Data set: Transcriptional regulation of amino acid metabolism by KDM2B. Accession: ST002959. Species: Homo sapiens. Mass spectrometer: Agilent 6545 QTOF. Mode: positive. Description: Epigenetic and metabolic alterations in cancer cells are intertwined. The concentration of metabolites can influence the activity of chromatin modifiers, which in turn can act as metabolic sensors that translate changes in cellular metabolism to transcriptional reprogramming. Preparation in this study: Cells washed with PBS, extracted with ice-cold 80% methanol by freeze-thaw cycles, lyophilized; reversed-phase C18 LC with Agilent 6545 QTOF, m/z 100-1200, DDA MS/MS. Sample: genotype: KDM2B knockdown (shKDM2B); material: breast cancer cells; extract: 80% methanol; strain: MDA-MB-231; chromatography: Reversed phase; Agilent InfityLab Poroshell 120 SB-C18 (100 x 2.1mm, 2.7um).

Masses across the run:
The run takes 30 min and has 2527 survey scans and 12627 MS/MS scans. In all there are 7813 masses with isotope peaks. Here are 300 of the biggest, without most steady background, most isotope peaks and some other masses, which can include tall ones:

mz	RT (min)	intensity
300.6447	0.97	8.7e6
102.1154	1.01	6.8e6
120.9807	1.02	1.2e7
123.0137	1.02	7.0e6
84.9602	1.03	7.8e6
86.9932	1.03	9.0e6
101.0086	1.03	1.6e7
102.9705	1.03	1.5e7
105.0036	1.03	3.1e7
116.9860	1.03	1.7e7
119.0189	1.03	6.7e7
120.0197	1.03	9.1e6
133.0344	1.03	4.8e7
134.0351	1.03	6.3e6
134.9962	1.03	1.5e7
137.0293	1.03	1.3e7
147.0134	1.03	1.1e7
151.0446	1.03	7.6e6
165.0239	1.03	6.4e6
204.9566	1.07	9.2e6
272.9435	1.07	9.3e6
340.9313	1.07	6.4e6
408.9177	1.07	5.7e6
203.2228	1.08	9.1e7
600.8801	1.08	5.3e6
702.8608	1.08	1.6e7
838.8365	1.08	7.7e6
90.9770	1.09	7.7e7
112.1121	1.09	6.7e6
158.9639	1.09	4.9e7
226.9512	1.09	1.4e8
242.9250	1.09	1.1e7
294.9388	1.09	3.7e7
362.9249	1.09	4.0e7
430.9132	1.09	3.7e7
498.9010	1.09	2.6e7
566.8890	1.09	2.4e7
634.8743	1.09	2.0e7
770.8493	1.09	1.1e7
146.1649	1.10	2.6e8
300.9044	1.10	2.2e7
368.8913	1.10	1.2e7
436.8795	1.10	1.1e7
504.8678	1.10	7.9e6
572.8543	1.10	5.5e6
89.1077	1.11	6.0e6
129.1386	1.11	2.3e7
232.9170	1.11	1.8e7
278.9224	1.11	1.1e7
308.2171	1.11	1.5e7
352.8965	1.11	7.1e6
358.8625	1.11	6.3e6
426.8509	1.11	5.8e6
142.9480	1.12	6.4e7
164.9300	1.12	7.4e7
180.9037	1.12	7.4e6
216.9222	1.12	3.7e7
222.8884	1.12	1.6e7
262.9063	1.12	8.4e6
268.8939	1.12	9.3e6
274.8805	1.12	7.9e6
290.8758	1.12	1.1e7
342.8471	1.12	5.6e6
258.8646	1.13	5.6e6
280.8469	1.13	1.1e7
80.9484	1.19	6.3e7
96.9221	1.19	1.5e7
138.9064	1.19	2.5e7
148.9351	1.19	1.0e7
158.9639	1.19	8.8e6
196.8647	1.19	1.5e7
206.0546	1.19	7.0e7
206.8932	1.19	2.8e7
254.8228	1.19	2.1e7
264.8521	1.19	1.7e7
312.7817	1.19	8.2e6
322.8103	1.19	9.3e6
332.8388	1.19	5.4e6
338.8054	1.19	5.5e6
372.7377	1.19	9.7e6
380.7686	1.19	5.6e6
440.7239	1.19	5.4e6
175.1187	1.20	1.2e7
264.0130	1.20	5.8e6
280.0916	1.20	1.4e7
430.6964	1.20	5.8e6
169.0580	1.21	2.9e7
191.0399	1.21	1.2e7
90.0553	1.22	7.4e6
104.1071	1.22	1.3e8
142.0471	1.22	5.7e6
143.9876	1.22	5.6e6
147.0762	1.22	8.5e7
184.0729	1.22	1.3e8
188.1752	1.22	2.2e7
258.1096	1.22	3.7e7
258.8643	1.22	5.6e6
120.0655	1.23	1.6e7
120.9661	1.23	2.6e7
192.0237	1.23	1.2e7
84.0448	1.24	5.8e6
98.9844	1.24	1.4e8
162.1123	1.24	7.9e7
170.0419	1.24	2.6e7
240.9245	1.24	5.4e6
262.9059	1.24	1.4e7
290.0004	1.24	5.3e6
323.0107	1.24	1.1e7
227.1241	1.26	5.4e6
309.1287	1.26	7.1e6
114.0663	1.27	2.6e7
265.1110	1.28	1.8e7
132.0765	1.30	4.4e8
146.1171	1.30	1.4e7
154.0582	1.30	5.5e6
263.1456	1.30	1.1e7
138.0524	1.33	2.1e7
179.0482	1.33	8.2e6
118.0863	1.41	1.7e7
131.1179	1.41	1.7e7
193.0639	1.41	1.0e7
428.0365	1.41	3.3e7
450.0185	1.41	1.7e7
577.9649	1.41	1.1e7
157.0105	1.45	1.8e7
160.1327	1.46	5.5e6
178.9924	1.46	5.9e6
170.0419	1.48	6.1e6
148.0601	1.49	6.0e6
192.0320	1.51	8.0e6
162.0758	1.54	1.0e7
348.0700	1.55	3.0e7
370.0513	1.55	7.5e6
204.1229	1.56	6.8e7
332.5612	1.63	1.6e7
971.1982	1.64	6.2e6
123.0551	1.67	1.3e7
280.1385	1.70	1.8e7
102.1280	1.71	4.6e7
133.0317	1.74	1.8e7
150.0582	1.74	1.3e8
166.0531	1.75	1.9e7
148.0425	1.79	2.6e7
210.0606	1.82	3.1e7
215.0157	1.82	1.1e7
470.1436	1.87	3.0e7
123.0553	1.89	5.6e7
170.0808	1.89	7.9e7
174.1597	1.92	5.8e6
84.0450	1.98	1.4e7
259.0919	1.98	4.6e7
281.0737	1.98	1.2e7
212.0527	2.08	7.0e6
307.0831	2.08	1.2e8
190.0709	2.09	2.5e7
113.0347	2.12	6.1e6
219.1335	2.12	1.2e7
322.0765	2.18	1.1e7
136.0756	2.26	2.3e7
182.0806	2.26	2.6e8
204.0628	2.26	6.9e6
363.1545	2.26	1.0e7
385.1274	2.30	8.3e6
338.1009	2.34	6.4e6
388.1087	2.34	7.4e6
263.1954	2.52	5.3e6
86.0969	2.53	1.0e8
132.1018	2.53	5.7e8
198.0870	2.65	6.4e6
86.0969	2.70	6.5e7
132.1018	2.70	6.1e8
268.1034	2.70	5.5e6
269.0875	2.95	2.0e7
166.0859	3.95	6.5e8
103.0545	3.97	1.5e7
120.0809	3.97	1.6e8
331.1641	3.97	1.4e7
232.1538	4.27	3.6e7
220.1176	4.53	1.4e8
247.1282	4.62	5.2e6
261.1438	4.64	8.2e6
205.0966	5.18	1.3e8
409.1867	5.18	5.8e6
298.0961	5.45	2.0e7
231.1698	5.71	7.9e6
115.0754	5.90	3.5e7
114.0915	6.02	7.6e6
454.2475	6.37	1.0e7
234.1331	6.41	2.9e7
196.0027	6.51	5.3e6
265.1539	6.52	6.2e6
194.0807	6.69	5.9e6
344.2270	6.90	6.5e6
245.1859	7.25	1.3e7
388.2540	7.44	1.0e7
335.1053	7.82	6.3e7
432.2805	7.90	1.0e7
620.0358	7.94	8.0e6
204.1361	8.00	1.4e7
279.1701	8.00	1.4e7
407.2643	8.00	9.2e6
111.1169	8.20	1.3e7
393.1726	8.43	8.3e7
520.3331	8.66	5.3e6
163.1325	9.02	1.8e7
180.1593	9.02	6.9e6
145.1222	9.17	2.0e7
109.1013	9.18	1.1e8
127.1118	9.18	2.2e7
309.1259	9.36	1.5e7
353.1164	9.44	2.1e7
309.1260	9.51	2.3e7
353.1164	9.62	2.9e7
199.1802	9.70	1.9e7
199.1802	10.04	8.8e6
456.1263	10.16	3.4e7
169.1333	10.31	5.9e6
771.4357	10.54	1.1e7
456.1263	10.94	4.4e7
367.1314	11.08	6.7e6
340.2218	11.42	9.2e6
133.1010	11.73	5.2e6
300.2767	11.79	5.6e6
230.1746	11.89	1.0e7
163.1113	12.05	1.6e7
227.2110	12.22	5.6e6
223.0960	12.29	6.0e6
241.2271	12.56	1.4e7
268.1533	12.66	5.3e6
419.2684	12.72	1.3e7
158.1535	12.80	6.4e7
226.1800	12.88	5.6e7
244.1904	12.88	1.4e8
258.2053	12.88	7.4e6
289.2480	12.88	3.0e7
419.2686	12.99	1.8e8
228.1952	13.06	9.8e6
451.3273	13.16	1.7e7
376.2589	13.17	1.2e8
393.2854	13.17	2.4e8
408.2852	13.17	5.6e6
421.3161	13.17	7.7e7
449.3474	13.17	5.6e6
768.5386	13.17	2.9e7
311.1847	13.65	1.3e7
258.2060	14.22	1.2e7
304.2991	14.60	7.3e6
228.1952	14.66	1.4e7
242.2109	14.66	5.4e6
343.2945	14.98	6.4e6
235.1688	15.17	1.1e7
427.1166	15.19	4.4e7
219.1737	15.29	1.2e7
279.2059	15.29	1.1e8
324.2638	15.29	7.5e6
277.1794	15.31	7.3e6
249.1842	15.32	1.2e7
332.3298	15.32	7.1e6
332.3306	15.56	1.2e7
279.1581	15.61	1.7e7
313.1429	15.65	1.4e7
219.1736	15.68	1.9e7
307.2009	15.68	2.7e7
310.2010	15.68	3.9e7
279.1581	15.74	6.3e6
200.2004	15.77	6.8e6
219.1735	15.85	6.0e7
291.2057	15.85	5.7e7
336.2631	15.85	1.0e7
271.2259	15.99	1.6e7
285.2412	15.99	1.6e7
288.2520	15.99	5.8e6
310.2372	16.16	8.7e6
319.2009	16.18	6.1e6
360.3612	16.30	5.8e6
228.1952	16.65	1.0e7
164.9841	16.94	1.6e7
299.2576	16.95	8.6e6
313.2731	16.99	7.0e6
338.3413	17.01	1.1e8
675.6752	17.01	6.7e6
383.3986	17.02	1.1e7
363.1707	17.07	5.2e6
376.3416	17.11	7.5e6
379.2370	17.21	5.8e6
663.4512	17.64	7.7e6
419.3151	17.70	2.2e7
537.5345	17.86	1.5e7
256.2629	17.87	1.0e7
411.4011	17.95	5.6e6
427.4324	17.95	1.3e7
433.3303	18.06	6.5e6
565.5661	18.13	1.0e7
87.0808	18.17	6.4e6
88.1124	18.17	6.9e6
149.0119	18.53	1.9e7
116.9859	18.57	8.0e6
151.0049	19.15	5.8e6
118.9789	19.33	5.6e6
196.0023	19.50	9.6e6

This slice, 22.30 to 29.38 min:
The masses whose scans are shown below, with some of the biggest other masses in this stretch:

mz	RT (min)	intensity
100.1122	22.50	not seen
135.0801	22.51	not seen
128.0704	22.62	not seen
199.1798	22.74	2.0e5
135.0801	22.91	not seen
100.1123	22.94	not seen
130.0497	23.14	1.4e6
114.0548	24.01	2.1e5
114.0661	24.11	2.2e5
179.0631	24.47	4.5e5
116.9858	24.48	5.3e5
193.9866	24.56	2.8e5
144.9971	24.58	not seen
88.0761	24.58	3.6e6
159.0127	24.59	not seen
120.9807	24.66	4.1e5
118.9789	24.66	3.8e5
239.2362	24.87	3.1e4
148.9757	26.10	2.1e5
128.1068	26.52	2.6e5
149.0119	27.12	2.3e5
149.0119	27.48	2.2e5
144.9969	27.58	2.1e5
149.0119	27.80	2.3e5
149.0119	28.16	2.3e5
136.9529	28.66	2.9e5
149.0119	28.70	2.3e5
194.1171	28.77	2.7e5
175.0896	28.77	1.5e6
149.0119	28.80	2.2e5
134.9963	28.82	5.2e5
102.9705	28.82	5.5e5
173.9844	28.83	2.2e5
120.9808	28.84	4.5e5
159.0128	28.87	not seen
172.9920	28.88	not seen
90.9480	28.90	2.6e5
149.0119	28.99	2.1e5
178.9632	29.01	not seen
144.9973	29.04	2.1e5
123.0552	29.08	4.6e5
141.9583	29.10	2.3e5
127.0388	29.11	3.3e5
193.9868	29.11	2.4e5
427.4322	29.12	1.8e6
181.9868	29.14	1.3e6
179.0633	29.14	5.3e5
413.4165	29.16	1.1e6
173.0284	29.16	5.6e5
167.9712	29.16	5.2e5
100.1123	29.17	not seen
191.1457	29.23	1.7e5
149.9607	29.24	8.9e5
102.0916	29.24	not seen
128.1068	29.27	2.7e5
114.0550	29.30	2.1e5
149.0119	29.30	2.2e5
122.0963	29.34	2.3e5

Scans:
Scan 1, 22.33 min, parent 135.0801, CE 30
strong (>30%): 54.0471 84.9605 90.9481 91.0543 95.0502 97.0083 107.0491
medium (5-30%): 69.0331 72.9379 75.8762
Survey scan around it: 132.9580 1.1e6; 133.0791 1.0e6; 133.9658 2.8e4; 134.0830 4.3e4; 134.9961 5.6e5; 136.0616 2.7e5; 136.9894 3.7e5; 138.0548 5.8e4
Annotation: Composition C9H11O+; not identified further. Estimated probability 1.00.
Peaks:
  69.0331 C4H5O+ loss of C5H6
  91.0543 C7H7+ loss of C2H4O
  95.0502 C6H7O+ loss of C3H4
  107.0491 C7H7O+ loss of C2H4

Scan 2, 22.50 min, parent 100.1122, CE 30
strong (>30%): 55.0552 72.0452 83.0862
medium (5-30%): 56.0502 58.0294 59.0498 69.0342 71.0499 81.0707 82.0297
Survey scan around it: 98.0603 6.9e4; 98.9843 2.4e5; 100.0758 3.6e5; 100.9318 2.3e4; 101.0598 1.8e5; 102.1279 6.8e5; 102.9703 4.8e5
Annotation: Likely formula C6H13N ([M+H]+, ion C6H14N+). Estimated probability 0.96.
Ranked candidates for C6H13N [M+H]+:
  43% Cyclohexylamine, NC1CCCCC1
  57% something else
Peaks:
  55.0552 C4H7+ loss of C2H7N
  56.0502 C3H6N+ loss of C3H8
  83.0862 C6H11+ loss of NH3

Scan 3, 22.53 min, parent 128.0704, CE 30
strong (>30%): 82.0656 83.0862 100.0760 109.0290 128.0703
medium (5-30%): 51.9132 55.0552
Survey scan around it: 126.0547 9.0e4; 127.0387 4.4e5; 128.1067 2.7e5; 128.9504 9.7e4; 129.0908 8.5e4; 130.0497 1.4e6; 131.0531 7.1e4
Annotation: Composition C6H10NO2+; not identified further. Estimated probability 0.98.
Peaks:
  55.0552 C4H7+ loss of C2H3NO2
  82.0656 C5H8N+ loss of CH2O2
  100.0760 C5H10NO+ loss of CO
  128.0703 C6H10NO2+ precursor

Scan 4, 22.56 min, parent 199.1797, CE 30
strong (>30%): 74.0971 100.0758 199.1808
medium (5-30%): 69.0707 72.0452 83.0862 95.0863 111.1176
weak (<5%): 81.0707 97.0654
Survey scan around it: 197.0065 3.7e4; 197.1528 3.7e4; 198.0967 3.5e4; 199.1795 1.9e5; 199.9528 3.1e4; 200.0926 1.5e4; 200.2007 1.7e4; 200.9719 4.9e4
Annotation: Likely formula C11H22N2O ([M+H]+, ion C11H23N2O+). Estimated probability 0.96. Likely class: Organic carbonic acids and derivatives.
Ranked candidates for C11H22N2O [M+H]+:
  26% 3-cyclohexyl-1,1-diethylurea, CCN(CC)C(=O)NC1CCCCC1
  74% something else
Peaks:
  69.0707 C5H9+ loss of C6H14N2O
  72.0452 C3H6NO+ loss of C8H17N
  74.0971 C4H12N+ loss of C7H11NO
  81.0707 C6H9+ loss of C5H14N2O
  83.0862 C6H11+ loss of C5H12N2O
  95.0863 C7H11+ loss of C4H12N2O
  97.0654 C6H9O+ loss of C5H14N2
  100.0758 C5H10NO+ loss of C6H13N
  111.1176 C8H15+ loss of C3H8N2O
  199.1808 C11H23N2O+ precursor

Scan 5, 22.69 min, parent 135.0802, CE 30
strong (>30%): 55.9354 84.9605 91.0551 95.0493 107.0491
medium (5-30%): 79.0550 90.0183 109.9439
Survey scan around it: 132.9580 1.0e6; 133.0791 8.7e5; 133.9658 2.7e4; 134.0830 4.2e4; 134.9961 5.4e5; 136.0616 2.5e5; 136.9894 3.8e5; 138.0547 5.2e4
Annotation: Composition C9H11O+; not identified further. Estimated probability 1.00.
Peaks:
  79.0550 C6H7+ loss of C3H4O
  91.0551 C7H7+ loss of C2H4O
  95.0493 C6H7O+ loss of C3H4
  107.0491 C7H7O+ loss of C2H4

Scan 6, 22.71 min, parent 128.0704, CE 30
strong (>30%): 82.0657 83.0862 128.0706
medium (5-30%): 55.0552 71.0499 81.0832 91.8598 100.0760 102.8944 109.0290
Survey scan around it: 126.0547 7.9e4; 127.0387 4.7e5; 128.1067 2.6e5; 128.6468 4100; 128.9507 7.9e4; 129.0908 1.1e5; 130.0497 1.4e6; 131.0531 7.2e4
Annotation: Composition C6H10NO2+; not identified further. Estimated probability 0.90.
Ranked candidates for C6H9NO2 [M+H]+:
  19% 4-Methylene-proline, C=C1CNC(C(=O)O)C1
  4% 3-azabicyclo[3.1.0]hexane-2-carboxylic acid, O=C(O)C1NCC2CC21
  77% something else
Peaks:
  55.0552 C4H7+ loss of C2H3NO2
  71.0499 C4H7O+ loss of C2H3NO
  82.0657 C5H8N+ loss of CH2O2
  100.0760 C5H10NO+ loss of CO
  128.0706 C6H10NO2+ precursor

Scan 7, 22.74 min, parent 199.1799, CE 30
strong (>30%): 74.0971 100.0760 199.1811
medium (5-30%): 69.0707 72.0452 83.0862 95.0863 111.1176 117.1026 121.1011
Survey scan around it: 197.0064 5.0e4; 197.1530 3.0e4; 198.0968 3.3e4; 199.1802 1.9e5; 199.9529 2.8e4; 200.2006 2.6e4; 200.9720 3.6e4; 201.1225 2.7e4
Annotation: Likely formula C11H22N2O ([M+H]+, ion C11H23N2O+). Estimated probability 0.95. Likely class: Organic carbonic acids and derivatives.
Ranked candidates for C11H22N2O [M+H]+:
  26% 3-cyclohexyl-1,1-diethylurea, CCN(CC)C(=O)NC1CCCCC1
  74% something else
Peaks:
  69.0707 C5H9+ loss of C6H14N2O
  72.0452 C3H6NO+ loss of C8H17N
  74.0971 C4H12N+ loss of C7H11NO
  83.0862 C6H11+ loss of C5H12N2O
  95.0863 C7H11+ loss of C4H12N2O
  100.0760 C5H10NO+ loss of C6H13N
  111.1176 C8H15+ loss of C3H8N2O
  117.1026 C5H13N2O+ loss of C6H10
  121.1011 C9H13+
  199.1811 C11H23N2O+ precursor

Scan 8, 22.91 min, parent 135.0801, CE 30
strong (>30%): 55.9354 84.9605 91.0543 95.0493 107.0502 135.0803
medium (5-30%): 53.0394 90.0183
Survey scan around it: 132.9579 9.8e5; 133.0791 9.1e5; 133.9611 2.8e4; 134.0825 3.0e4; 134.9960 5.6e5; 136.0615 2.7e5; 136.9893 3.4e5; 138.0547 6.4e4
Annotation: Composition C9H11O+; not identified further. Estimated probability 1.00.
Peaks:
  53.0394 C4H5+ loss of C5H6O
  91.0543 C7H7+ loss of C2H4O
  95.0493 C6H7O+ loss of C3H4
  107.0502 C7H7O+ loss of C2H4
  135.0803 C9H11O+ precursor

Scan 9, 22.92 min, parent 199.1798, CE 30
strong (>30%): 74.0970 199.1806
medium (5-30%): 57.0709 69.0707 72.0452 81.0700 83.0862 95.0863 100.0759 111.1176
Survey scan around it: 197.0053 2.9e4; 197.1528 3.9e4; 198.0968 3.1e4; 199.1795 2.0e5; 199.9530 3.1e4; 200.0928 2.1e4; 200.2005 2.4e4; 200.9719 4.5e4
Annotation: Likely formula C11H22N2O ([M+H]+, ion C11H23N2O+). Estimated probability 0.93.
Ranked candidates for C11H22N2O [M+H]+:
  20% 3-cyclohexyl-1,1-diethylurea, CCN(CC)C(=O)NC1CCCCC1
  80% something else
Peaks:
  57.0709 C4H9+ loss of C7H14N2O
  69.0707 C5H9+ loss of C6H14N2O
  72.0452 C3H6NO+ loss of C8H17N
  74.0970 C4H12N+ loss of C7H11NO
  81.0700 C6H9+ loss of C5H14N2O
  83.0862 C6H11+ loss of C5H12N2O
  95.0863 C7H11+ loss of C4H12N2O
  100.0759 C5H10NO+ loss of C6H13N
  111.1176 C8H15+ loss of C3H8N2O
  199.1806 C11H23N2O+ precursor

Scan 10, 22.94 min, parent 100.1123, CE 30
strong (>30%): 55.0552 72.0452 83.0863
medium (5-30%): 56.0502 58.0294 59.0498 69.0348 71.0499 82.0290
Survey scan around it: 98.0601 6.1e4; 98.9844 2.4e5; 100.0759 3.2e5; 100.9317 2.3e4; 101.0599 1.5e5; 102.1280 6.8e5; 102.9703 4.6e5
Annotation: Likely formula C6H13N ([M+H]+, ion C6H14N+). Estimated probability 0.96.
Ranked candidates for C6H13N [M+H]+:
  43% Cyclohexylamine, NC1CCCCC1
  57% something else
Peaks:
  55.0552 C4H7+ loss of C2H7N
  56.0502 C3H6N+ loss of C3H8
  83.0863 C6H11+ loss of NH3

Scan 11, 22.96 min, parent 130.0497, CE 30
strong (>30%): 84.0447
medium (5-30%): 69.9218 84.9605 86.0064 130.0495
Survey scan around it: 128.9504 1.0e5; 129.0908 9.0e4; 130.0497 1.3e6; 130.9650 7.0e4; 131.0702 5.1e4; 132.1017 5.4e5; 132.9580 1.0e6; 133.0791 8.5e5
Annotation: Composition C5H8NO3+; not identified further. Estimated probability 0.99.
Peaks:
  84.0447 C4H6NO+ loss of CH2O2
  130.0495 C5H8NO3+ precursor

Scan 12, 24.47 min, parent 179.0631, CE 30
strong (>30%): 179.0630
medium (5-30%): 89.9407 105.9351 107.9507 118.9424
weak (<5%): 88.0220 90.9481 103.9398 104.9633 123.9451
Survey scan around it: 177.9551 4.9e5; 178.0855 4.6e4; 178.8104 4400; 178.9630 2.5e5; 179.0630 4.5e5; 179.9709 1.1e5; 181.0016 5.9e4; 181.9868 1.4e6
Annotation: Reads as inorganic or metal-containing ion. Estimated probability 0.80.

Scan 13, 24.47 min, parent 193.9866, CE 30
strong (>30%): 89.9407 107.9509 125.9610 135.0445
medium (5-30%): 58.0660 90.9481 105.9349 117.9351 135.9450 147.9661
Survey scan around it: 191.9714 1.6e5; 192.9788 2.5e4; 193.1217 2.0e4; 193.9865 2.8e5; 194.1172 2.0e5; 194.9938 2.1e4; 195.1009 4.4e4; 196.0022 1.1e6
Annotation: Reads as inorganic or metal-containing ion. Estimated probability 0.80.

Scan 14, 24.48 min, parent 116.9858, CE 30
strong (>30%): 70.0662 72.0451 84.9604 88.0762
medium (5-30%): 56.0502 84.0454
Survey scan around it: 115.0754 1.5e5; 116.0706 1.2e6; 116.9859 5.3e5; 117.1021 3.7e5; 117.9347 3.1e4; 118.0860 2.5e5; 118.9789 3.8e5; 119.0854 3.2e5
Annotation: Precursor loses CH4O to 84.9604.

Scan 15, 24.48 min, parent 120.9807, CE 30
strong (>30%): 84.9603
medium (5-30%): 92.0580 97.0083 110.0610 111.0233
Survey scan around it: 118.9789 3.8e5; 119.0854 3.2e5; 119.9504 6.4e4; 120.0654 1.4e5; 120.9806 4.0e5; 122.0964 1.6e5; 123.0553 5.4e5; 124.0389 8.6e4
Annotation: Reads as calcium adduct ion (CaC2H4NONa+). A better scan would help confirm this. Estimated probability 0.72.

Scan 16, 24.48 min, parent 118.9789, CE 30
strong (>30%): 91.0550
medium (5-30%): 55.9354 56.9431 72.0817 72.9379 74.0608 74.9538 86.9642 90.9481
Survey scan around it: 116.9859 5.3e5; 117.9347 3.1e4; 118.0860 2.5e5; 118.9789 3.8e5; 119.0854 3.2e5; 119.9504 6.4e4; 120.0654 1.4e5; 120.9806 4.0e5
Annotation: Reads as inorganic or metal-containing ion. Estimated probability 0.80.

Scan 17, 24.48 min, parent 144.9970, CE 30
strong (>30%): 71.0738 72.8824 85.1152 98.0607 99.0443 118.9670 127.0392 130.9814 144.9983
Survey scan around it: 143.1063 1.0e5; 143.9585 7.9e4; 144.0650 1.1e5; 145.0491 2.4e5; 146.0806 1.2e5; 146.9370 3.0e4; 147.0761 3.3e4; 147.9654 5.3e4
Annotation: Reads as inorganic or metal-containing ion. A better scan would help confirm this. Estimated probability 0.76.

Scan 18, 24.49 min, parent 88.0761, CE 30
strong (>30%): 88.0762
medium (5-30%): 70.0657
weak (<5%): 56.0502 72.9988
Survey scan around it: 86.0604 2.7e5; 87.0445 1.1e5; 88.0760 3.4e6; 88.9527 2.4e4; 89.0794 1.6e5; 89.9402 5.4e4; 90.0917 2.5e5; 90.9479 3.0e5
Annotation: Composition C4H10NO+; not identified further. Estimated probability 0.92.
Ranked candidates:
  28% Diethanolamine, OCCNCCO as [M+H-H2O]+
  5% 1,2-dimethylaziridin-2-ol, CN1CC1(C)O as [M+H]+
  4% 2-(1-Aziridinyl)ethanol, OCCN1CC1 as [M+H]+
  63% something else
Peaks:
  56.0502 C3H6N+ loss of CH4O
  70.0657 C4H8N+ loss of H2O
  88.0762 C4H10NO+ precursor

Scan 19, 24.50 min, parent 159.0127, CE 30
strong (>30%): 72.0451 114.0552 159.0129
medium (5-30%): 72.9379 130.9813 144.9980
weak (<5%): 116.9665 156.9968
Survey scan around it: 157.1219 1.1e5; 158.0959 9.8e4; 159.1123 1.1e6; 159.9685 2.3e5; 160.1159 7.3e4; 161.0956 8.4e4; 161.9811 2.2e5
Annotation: Reads as inorganic or metal-containing ion. A better scan would help confirm this. Estimated probability 0.78.

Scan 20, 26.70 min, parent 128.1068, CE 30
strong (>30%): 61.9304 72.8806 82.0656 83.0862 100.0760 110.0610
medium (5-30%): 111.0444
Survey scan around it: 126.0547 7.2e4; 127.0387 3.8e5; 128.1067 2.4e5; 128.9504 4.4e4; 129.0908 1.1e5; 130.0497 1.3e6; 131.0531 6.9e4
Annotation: Composition C7H14NO+; not identified further. Estimated probability 1.00.
Ranked candidates for C7H13NO [M+H]+:
  11% Cyclohexanecarboxamide, NC(=O)C1CCCCC1
  4% N-Cyclohexylformamide, O=CNC1CCCCC1
  85% something else
Peaks:
  82.0656 C5H8N+ loss of C2H6O
  83.0862 C6H11+ loss of CH3NO
  100.0760 C5H10NO+ loss of C2H4

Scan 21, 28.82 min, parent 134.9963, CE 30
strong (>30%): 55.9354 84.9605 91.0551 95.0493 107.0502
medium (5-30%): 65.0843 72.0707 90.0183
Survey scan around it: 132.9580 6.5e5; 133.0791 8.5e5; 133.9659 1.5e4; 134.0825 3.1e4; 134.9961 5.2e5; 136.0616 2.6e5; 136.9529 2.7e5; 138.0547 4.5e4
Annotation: Not annotated.

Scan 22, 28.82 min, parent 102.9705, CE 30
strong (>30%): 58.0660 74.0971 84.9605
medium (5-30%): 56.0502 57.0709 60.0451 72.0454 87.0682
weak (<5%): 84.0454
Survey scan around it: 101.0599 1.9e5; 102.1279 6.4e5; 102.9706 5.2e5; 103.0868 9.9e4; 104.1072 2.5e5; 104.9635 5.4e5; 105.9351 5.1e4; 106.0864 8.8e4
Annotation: Precursor loses H2O to 84.9605.

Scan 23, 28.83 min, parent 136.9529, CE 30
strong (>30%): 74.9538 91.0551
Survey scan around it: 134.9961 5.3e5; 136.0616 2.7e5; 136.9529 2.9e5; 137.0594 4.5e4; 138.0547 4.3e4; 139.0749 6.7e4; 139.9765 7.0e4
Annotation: Reads as inorganic or metal-containing ion. A better scan would help confirm this. Estimated probability 0.78.

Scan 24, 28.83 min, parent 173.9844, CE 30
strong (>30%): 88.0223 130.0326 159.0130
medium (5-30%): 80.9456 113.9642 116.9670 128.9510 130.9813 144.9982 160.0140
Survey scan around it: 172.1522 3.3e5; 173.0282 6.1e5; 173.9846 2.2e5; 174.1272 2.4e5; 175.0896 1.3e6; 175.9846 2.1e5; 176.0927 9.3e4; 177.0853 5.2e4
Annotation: Reads as inorganic or metal-containing ion. A better scan would help confirm this. Estimated probability 0.78. The spectrum may be mixed.

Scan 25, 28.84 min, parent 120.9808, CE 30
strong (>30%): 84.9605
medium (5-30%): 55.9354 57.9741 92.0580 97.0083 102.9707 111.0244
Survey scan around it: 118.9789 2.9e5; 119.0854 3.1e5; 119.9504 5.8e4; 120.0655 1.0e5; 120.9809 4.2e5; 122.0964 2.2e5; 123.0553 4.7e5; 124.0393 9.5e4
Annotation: Reads as inorganic or metal-containing ion. A better scan would help confirm this. Estimated probability 0.78.

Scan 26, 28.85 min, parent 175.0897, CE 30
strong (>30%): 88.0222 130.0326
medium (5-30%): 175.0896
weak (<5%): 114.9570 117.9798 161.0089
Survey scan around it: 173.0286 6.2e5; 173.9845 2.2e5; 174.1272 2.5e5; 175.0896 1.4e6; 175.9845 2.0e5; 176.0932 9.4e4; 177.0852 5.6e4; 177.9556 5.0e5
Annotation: Likely formula C7H14N2OS ([M+H]+, ion C7H15N2OS+). Estimated probability 0.89.
Ranked candidates for C7H14N2OS [M+H]+:
  36% N,N-dimethylmorpholine-4-carbothioamide, CN(C)C(=S)N1CCOCC1
  64% something else
Peaks:
  88.0222 C3H6NS+ loss of C4H9NO
  130.0326 C5H8NOS+ loss of C2H7N
  175.0896 C7H15N2OS+ precursor

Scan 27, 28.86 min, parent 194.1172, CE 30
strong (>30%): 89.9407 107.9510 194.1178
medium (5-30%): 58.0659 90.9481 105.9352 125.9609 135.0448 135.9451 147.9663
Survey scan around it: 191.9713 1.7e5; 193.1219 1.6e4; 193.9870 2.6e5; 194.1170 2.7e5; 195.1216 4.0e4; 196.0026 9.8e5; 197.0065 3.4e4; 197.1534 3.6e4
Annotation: Ion formula probably C11H16NO2+.

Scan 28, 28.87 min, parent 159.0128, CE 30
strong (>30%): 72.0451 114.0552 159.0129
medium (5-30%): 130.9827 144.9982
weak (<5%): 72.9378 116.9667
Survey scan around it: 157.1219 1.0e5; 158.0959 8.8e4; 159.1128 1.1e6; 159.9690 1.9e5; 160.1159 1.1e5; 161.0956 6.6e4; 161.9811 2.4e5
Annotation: Reads as inorganic or metal-containing ion. A better scan would help confirm this. Estimated probability 0.78.

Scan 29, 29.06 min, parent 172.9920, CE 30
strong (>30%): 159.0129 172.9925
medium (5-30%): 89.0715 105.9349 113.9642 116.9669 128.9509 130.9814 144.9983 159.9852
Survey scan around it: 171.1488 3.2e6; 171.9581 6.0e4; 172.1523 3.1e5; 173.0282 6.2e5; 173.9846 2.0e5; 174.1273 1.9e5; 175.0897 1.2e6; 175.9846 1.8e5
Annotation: Reads as inorganic or metal-containing ion. Estimated probability 0.80.

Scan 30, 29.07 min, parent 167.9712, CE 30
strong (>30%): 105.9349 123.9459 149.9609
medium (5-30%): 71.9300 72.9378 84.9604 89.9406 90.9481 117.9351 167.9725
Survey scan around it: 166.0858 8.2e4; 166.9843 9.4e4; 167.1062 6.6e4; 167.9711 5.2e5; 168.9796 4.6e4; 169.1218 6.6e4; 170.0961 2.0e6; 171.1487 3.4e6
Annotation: Reads as inorganic or metal-containing ion. Estimated probability 0.80.

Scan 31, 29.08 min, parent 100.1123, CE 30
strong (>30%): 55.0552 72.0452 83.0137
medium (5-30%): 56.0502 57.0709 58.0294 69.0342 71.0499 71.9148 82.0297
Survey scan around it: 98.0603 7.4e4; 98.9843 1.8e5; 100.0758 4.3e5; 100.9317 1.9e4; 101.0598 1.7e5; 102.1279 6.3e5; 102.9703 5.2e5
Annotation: Composition C6H14N+; not identified further.

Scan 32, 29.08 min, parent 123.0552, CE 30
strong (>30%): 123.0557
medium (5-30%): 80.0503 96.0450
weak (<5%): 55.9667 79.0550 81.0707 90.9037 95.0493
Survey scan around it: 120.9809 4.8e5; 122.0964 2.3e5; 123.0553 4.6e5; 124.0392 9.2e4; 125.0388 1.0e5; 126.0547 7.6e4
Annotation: [M+H]+ of C6H6N2O; best candidate, uncertain: Nicotinamide, NC(=O)c1cccnc1. Estimated probability 0.56.
Ranked candidates for C6H6N2O [M+H]+:
  56% Nicotinamide, NC(=O)c1cccnc1
  5% Isonicotinamide, NC(=O)c1ccncc1
  39% something else
Peaks:
  80.0503 C5H6N+ loss of HNCO
  96.0450 C5H6NO+ loss of HCN
  123.0557 C6H7N2O+ precursor

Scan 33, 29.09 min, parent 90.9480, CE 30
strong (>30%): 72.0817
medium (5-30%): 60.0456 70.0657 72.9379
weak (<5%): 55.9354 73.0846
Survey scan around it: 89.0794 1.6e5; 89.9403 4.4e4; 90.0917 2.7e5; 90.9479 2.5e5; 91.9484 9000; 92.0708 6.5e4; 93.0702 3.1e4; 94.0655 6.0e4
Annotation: Precursor loses H2O to 72.9379.

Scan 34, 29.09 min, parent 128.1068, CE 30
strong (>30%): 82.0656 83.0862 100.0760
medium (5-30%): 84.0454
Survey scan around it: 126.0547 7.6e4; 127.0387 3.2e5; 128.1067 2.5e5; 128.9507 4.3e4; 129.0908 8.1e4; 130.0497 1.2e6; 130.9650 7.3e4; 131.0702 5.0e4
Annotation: Likely formula C7H13NO ([M+H]+, ion C7H14NO+). Estimated probability 0.85.
Ranked candidates for C7H13NO [M+H]+:
  30% N-Cyclohexylformamide, O=CNC1CCCCC1
  70% something else
Peaks:
  82.0656 C5H8N+ loss of C2H6O
  83.0862 C6H11+ loss of CH3NO
  84.0454 C4H6NO+ loss of C3H8
  100.0760 C5H10NO+ loss of C2H4

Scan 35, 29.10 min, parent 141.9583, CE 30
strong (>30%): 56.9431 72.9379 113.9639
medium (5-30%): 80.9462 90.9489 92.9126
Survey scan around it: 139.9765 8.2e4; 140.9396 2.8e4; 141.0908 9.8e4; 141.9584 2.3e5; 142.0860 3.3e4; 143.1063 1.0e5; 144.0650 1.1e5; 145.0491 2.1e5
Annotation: Reads as inorganic or metal-containing ion. Estimated probability 0.80.

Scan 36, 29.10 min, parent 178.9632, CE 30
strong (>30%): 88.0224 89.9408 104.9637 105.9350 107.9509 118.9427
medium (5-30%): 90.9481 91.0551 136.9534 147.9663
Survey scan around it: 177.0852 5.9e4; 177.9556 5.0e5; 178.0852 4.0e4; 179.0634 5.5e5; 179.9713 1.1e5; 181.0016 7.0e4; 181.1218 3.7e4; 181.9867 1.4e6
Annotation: Reads as inorganic or metal-containing ion. Estimated probability 0.80.

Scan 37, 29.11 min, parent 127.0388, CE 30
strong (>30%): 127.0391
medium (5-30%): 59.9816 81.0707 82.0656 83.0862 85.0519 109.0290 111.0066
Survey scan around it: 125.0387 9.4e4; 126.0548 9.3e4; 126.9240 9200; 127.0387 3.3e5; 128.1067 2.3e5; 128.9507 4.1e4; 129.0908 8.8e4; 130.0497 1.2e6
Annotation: Ion formula probably C6H7O3+.

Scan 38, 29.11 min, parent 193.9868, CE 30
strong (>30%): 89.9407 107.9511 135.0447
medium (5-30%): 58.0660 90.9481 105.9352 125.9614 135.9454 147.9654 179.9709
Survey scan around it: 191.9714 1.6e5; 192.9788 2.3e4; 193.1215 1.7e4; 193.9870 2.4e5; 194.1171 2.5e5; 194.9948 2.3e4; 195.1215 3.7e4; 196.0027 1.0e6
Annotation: Reads as inorganic or metal-containing ion. Estimated probability 0.80. The spectrum may be mixed.

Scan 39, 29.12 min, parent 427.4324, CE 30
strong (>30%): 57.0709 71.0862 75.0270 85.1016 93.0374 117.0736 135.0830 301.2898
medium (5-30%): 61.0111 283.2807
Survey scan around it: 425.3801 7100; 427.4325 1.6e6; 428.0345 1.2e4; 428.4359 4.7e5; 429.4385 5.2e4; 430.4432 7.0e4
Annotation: Low-mass fragments fit 85.1016 C6H13+, 71.0862 C5H11+.

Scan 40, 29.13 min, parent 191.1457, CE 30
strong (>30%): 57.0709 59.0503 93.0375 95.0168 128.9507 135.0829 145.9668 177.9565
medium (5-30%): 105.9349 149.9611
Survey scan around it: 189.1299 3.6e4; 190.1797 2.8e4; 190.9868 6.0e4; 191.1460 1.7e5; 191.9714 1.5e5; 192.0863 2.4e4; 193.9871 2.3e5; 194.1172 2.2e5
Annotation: Precursor loses C4H8 to 135.0829.

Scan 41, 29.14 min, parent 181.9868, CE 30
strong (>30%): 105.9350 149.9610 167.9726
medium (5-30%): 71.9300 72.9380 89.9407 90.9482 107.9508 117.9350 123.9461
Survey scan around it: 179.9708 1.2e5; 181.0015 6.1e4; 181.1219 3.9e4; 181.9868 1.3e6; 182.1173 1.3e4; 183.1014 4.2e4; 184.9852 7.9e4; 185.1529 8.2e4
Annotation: Reads as inorganic or metal-containing ion. Estimated probability 0.80.

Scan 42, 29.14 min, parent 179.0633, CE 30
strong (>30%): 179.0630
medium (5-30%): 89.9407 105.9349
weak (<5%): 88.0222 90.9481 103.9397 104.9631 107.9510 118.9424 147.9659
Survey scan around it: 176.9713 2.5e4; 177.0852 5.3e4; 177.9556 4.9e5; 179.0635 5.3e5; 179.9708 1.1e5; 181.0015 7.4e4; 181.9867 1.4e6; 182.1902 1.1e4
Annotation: Reads as inorganic or metal-containing ion. Estimated probability 0.80.

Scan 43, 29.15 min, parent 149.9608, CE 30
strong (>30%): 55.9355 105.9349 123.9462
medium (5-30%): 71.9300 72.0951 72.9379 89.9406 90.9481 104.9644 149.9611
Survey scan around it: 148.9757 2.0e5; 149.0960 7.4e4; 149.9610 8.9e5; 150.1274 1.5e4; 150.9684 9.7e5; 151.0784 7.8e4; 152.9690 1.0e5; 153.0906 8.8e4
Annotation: Reads as inorganic or metal-containing ion. Estimated probability 0.80.

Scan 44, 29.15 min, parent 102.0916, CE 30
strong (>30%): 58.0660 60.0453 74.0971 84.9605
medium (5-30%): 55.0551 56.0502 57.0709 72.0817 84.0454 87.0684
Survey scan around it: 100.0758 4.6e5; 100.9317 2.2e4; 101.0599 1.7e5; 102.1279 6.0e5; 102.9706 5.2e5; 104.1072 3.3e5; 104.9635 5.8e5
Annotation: Ion formula probably C5H12NO+. Estimated probability 0.84.
Peaks:
  55.0551 C4H7+ loss of CH5NO
  56.0502 C3H6N+ loss of C2H6O
  57.0709 C4H9+ loss of CH3NO
  58.0660 C3H8N+ loss of C2H4O
  60.0453 C2H6NO+ loss of C3H6
  72.0817 C4H10N+ loss of CH2O
  74.0971 C4H12N+ loss of CO

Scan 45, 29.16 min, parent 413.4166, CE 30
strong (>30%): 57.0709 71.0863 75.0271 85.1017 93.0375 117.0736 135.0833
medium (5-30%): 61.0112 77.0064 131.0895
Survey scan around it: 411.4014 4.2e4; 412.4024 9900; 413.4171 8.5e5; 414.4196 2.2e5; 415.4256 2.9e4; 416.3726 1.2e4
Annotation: Low-mass fragments fit 85.1017 C6H13+, 71.0863 C5H11+.

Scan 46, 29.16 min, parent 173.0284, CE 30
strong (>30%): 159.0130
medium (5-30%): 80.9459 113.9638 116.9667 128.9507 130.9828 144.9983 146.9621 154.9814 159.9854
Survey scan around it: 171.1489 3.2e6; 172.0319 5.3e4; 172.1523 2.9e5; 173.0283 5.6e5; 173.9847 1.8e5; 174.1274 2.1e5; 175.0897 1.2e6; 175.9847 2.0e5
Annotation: Reads as inorganic or metal-containing ion. Estimated probability 0.80.

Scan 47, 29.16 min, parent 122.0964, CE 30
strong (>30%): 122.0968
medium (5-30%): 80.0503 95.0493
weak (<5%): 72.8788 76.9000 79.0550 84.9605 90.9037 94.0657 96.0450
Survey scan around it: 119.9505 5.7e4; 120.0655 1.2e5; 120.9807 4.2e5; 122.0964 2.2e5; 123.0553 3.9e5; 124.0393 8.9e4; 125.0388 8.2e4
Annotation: Ion formula probably C8H12N+.

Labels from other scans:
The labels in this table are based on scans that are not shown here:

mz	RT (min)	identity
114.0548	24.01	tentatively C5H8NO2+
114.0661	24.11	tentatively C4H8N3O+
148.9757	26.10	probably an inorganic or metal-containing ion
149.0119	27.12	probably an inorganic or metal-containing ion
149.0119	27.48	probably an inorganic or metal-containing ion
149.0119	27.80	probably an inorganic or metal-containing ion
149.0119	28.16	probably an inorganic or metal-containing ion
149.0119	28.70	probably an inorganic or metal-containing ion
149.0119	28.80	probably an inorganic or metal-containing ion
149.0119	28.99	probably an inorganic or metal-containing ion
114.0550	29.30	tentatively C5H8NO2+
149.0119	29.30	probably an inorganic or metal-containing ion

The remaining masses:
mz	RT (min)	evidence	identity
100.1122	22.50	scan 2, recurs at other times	probably C6H13N [M+H]+ (not in the survey scan, so doubtful) (perhaps background, or a peak's tail)
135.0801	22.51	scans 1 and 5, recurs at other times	C9H11O+ (not in the survey scan, so doubtful) (perhaps background, or a peak's tail)
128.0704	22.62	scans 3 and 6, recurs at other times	C6H10NO2+ (not in the survey scan, so doubtful) (perhaps background, or a peak's tail)
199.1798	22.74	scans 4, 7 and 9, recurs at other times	probably C11H22N2O [M+H]+ (perhaps background, or a peak's tail)
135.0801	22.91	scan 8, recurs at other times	C9H11O+ (not in the survey scan, so doubtful) (perhaps background, or a peak's tail)
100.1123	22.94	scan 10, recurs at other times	probably C6H13N [M+H]+ (not in the survey scan, so doubtful) (perhaps background, or a peak's tail)
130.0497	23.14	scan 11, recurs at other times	C5H8NO3+ (perhaps background, or a peak's tail)
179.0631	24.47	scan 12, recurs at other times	probably an inorganic or metal-containing ion (perhaps background, or a peak's tail)
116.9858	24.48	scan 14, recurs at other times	no label (perhaps background, or a peak's tail)
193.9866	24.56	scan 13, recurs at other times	probably an inorganic or metal-containing ion (perhaps background, or a peak's tail)
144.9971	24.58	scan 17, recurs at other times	probably an inorganic or metal-containing ion (not in the survey scan, so doubtful) (perhaps background, or a peak's tail)
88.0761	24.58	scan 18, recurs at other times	C4H10NO+ (perhaps background, or a peak's tail)
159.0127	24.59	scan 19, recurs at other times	probably an inorganic or metal-containing ion (not in the survey scan, so doubtful) (perhaps background, or a peak's tail)
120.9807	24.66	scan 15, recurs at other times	probably a calcium adduct ion (perhaps background, or a peak's tail)
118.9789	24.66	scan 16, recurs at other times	probably an inorganic or metal-containing ion (perhaps background, or a peak's tail)
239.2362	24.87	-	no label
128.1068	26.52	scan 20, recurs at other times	C7H14NO+ (perhaps background, or a peak's tail)
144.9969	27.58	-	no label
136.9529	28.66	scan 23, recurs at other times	probably an inorganic or metal-containing ion (perhaps background, or a peak's tail)
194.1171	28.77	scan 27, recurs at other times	tentatively C11H16NO2+ (perhaps background, or a peak's tail)
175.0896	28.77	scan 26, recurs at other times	probably C7H14N2OS [M+H]+ (perhaps background, or a peak's tail)
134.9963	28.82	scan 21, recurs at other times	no label (perhaps background, or a peak's tail)
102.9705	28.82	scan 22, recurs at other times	no label (perhaps background, or a peak's tail)
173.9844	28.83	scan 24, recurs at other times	probably an inorganic or metal-containing ion (perhaps background, or a peak's tail)
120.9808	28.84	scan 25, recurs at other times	probably an inorganic or metal-containing ion (perhaps background, or a peak's tail)
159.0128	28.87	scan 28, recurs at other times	probably an inorganic or metal-containing ion (not in the survey scan, so doubtful) (perhaps background, or a peak's tail)
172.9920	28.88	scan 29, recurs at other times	probably an inorganic or metal-containing ion (not in the survey scan, so doubtful) (perhaps background, or a peak's tail)
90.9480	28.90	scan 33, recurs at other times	no label (perhaps background, or a peak's tail)
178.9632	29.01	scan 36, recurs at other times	probably an inorganic or metal-containing ion (not in the survey scan, so doubtful) (perhaps background, or a peak's tail)
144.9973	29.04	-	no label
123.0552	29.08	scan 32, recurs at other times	tentatively Nicotinamide, C6H6N2O [M+H]+ (perhaps background, or a peak's tail)
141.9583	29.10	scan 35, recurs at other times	probably an inorganic or metal-containing ion (perhaps background, or a peak's tail)
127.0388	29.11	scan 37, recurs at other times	tentatively C6H7O3+ (perhaps background, or a peak's tail)
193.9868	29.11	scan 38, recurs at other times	probably an inorganic or metal-containing ion (perhaps background, or a peak's tail)
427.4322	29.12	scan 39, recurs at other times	no label (perhaps background, or a peak's tail)
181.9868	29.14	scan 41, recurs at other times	probably an inorganic or metal-containing ion (perhaps background, or a peak's tail)
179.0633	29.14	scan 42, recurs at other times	probably an inorganic or metal-containing ion (perhaps background, or a peak's tail)
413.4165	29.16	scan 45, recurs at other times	no label (perhaps background, or a peak's tail)
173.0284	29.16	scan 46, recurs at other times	probably an inorganic or metal-containing ion (perhaps background, or a peak's tail)
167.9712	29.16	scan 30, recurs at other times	probably an inorganic or metal-containing ion (perhaps background, or a peak's tail)
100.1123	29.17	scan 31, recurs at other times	probably C6H14N+ (not in the survey scan, so doubtful) (perhaps background, or a peak's tail)
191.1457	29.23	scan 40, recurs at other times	no label (perhaps background, or a peak's tail)
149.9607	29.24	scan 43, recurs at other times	probably an inorganic or metal-containing ion (perhaps background, or a peak's tail)
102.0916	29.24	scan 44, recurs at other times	tentatively C5H12NO+ (not in the survey scan, so doubtful) (perhaps background, or a peak's tail)
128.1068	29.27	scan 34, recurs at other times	probably C7H13NO [M+H]+ (perhaps background, or a peak's tail)
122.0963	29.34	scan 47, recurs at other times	tentatively C8H12N+ (perhaps background, or a peak's tail)